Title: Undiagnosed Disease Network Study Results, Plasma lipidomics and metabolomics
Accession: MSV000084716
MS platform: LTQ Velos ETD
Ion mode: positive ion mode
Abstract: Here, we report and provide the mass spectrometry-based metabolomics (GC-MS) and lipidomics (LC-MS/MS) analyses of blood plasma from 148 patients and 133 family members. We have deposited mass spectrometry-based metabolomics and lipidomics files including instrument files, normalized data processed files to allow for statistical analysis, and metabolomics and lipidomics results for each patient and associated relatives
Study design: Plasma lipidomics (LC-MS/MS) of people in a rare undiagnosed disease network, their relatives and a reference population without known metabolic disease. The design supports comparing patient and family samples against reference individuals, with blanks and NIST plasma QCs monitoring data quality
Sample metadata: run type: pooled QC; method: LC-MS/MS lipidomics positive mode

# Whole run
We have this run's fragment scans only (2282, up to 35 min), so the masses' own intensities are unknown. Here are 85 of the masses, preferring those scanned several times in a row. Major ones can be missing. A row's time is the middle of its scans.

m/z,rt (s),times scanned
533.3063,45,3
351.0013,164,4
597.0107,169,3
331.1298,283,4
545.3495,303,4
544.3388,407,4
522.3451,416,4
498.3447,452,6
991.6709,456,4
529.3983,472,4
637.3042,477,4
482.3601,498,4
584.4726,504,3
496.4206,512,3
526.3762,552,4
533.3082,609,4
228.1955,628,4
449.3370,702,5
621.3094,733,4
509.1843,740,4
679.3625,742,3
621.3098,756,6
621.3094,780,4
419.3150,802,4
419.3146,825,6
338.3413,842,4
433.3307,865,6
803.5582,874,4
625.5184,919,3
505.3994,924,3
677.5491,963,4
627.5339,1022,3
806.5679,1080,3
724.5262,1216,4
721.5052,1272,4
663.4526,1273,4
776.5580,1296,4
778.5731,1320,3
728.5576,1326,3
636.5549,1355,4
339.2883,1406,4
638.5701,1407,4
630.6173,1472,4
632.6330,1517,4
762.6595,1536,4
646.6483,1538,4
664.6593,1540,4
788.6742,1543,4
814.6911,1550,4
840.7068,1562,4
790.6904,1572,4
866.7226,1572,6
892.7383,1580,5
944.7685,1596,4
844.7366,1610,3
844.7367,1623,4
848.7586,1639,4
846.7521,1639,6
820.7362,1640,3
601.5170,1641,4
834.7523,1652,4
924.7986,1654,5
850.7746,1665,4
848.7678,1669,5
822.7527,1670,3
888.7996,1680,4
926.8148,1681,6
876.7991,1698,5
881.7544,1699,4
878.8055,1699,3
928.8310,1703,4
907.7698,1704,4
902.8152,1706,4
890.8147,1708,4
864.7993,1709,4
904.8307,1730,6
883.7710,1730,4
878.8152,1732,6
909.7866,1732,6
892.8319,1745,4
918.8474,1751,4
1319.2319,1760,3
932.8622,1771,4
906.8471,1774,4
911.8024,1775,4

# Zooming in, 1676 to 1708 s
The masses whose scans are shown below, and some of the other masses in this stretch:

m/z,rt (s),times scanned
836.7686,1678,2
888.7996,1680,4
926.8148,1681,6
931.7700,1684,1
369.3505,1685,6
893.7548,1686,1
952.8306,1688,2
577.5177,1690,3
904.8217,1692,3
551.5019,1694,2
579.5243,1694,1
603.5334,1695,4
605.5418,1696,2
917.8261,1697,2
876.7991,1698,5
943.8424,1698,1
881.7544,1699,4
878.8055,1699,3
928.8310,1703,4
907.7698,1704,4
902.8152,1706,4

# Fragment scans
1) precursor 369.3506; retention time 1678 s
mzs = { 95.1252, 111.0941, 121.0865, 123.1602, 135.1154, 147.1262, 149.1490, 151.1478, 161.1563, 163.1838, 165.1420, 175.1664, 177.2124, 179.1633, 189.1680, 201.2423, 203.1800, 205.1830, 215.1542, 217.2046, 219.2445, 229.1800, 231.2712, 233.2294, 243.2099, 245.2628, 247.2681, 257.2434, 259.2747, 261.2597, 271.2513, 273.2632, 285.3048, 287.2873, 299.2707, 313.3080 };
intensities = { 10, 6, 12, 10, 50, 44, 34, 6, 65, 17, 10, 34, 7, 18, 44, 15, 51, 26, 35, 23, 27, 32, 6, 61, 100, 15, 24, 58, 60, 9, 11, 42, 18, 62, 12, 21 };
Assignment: Ion formula probably C27H45+. Much of the strong signal is not assigned to this ion.

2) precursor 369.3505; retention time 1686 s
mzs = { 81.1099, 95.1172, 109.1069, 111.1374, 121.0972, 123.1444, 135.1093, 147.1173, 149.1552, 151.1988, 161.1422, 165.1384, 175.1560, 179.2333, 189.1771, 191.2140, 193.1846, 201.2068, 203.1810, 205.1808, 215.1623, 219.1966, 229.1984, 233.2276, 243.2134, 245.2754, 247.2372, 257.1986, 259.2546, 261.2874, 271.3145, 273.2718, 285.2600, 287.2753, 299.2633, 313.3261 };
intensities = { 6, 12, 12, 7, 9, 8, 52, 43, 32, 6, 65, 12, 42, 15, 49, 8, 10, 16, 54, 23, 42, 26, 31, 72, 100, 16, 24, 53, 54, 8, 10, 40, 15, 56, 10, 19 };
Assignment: Ion formula probably C27H45+. This scan alone may not settle the call. Much of the strong signal is not assigned to this ion.

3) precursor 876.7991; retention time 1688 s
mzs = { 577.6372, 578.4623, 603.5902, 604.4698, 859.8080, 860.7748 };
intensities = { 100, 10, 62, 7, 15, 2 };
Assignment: Composition C55H106NO6+; not identified further. This scan alone may not settle the call.

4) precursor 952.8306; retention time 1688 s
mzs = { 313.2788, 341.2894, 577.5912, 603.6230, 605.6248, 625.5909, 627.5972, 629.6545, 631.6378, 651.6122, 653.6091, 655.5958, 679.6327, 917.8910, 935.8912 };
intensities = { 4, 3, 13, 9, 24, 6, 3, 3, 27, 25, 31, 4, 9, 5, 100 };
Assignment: Ion formula probably C61H110NO6+.

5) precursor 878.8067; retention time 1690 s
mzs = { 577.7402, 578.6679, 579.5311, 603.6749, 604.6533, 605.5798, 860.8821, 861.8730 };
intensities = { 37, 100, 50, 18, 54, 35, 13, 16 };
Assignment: Ion formula probably C55H106NO6+. What was isolated is the M+2 isotope of that ion.

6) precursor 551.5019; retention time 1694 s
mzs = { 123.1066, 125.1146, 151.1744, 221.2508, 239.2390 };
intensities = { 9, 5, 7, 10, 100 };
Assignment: Ion formula probably C35H67O4+.

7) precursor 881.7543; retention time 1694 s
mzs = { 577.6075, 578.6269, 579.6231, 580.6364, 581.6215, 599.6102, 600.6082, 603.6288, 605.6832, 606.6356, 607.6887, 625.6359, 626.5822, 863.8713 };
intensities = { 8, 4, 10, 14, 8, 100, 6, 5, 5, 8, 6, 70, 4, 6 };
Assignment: C55H102NaO6+; most likely C55H102O6 as [M+Na]+. No structure assigned. (p = 0.90). Likely class: Glycerolipids. This scan alone may not settle the call.
Assigned peaks: 581.6215: C39H81O2+

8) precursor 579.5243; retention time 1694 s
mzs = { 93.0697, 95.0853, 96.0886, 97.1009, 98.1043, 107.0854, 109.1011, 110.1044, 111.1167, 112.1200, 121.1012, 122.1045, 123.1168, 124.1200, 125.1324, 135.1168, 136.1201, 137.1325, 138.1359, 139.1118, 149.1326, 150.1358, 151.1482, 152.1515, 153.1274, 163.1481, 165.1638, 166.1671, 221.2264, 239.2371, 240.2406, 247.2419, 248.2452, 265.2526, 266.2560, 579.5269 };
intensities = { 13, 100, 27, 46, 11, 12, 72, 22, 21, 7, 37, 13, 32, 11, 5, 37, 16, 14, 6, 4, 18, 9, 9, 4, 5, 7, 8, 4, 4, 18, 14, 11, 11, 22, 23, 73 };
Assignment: Low-mass fragments fit 165.1638 C12H21+, 163.1481 C12H19+, 151.1482 C11H19+, 149.1326 C11H17+, 137.1325 C10H17+, 135.1168 C10H15+, 125.1324 C9H17+, 123.1168 C9H15+, 121.1012 C9H13+, 111.1167 C8H15+, 109.1011 C8H13+, 107.0854 C8H11+, 97.1009 C7H13+, 95.0853 C7H11+, 93.0697 C7H9+.

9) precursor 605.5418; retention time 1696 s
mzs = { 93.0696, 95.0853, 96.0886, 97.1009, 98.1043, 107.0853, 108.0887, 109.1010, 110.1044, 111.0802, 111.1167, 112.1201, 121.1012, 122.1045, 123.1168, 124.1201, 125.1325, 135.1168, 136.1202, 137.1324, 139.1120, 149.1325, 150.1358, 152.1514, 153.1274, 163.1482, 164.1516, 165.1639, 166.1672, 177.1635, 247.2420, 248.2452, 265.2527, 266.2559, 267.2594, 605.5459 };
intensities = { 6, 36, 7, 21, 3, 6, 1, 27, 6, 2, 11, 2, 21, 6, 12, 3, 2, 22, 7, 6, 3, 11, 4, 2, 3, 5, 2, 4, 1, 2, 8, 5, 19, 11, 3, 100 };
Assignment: Low-mass fragments fit 165.1639 C12H21+, 163.1482 C12H19+, 153.1274 C10H17O+, 149.1325 C11H17+, 139.1120 C9H15O+, 137.1324 C10H17+, 135.1168 C10H15+, 125.1325 C9H17+, 123.1168 C9H15+, 121.1012 C9H13+, 111.1167 C8H15+, 111.0802 C7H11O+, 109.1010 C8H13+, 107.0853 C8H11+, 97.1009 C7H13+, 95.0853 C7H11+, 93.0696 C7H9+.

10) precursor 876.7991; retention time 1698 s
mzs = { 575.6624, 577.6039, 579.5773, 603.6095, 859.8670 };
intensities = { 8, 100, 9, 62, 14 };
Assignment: Appears at about the same time as scan 7, and together they fit one molecule, C55H102O6, as [M+Na]+ there and [M+NH4]+ here. That would make the ion C55H106NO6+.

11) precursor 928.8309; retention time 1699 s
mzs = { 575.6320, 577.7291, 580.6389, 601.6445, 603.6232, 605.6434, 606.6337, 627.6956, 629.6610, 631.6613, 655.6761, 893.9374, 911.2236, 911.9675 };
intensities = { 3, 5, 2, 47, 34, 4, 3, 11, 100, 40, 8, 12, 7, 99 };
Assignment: Ion formula probably C59H110NO6+. This scan alone may not settle the call.

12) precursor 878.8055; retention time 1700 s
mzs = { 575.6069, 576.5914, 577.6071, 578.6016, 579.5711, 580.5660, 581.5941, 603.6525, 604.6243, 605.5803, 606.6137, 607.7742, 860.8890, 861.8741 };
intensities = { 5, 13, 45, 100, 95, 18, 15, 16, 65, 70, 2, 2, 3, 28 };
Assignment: Composition C55H106NO6+; not identified further. What was isolated is the M+2 isotope of that ion.

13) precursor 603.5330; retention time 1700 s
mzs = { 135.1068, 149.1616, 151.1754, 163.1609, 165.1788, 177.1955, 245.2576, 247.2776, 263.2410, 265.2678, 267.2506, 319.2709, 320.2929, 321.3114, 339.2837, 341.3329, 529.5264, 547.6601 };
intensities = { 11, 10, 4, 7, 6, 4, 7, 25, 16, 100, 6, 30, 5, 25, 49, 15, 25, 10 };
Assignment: Ion formula probably C39H71O4+.

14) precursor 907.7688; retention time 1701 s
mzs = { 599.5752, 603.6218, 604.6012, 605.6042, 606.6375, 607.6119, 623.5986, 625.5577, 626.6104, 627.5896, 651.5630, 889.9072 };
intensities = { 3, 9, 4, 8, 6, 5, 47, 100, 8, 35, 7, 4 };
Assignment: C57H104NaO6+; most likely C57H104O6 as [M+Na]+. No structure assigned. (p = 0.91). Likely class: Glycerolipids. This scan alone may not settle the call.
Assigned peaks: 627.5896: C39H79O5+ | 625.5577: C42H73O3+ | 623.5986: C40H79O4+ | 605.6042: C44H77+

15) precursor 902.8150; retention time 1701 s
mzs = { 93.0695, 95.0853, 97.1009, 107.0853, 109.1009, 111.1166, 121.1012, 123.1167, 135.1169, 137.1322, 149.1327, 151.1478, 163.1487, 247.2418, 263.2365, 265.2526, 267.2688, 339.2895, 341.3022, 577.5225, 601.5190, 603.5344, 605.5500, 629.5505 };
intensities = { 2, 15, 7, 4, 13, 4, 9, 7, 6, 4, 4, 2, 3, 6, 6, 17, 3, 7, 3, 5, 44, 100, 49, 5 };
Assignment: Appears at about the same time as scan 14, and together they fit one molecule, C57H104O6, as [M+Na]+ there and [M+NH4]+ here. triacylglycerol; TG 54:3; C57H104O6; [M+NH4]+.
Assigned peaks: 629.5505: C41H73O4+ | 605.5500: C39H73O4+ | 603.5344: C39H71O4+ | 601.5190: C39H69O4+ | 339.2895: C21H39O3+ | 265.2526: C18H33O+ | 263.2365: C18H31O+ | 247.2418: C18H31+ | 149.1327: C11H17+ | 135.1169: C10H15+ | 123.1167: C9H15+ | 121.1012: C9H13+ | 111.1166: C8H15+ | 109.1009: C8H13+ | 97.1009: C7H13+ | 95.0853: C7H11+

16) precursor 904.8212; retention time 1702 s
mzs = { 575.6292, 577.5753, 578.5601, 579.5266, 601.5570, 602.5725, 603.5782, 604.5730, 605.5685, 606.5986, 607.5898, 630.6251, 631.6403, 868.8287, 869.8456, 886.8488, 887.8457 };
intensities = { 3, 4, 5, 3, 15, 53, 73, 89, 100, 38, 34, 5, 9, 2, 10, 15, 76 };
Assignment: Ion formula probably C57H108NO6+. What was isolated is the M+2 isotope of that ion.

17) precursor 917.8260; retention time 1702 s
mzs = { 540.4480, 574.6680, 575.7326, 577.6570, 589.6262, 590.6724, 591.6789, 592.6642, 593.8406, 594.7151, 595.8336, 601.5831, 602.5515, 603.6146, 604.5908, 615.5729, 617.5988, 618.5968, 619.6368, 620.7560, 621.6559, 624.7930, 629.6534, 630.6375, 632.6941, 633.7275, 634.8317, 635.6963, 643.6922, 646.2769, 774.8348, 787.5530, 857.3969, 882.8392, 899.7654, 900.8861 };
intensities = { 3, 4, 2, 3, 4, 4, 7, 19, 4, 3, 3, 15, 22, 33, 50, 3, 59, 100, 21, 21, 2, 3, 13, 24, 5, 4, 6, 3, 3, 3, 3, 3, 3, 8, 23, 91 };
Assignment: Ion formula probably C57H109N2O6+. This ion alone may not settle the call. (p = 0.81).
Assigned peaks: 619.6368: C42H83O2+ | 617.5988: C40H77N2O2+ | 602.5515: C39H72NO3+ | 591.6789: C42H87+ | 589.6262: C41H81O+

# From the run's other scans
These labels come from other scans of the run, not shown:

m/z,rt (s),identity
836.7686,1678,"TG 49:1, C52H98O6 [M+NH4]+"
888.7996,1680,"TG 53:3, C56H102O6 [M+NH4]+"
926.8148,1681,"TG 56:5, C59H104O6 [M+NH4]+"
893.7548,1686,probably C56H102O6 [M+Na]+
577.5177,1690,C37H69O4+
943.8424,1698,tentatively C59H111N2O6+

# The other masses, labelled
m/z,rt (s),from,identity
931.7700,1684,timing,probably [M+Na]+ of the molecule that gives 926.8148 (TG 56:5)
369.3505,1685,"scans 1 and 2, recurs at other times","tentatively C27H45+ (the spectrum may be mixed) (perhaps background, or a peak's tail)"
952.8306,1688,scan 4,tentatively C61H110NO6+
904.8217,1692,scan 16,perhaps an isotope peak of C57H108NO6+
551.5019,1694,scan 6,tentatively C35H67O4+
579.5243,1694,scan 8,no label
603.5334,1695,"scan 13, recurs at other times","tentatively C39H71O4+ (perhaps background, or a peak's tail)"
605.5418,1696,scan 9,no label
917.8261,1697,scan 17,tentatively C57H109N2O6+
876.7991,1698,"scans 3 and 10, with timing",probably [M+NH4]+ of the molecule that gives 881.7544 (C55H102O6)
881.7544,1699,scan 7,probably C55H102O6 [M+Na]+
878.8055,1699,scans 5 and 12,perhaps an isotope peak of C55H106NO6+
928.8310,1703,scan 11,tentatively C59H110NO6+
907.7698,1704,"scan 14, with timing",probably [M+Na]+ of the molecule that gives 902.8152 (TG 54:3)
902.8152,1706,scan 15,"TG 54:3, C57H104O6 [M+NH4]+"

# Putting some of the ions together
- At 1681 s, 2 masses probably come from one molecule, TG 56:5 (C59H104O6): 926.8148 [M+NH4]+ and 931.7700 [M+Na]+.
- At 1699 s, 2 masses probably come from one molecule, C55H102O6: 881.7544 [M+Na]+ and 876.7991 [M+NH4]+.
- At 1706 s, 2 masses probably come from one molecule, TG 54:3 (C57H104O6): 902.8152 [M+NH4]+ and 907.7698 [M+Na]+.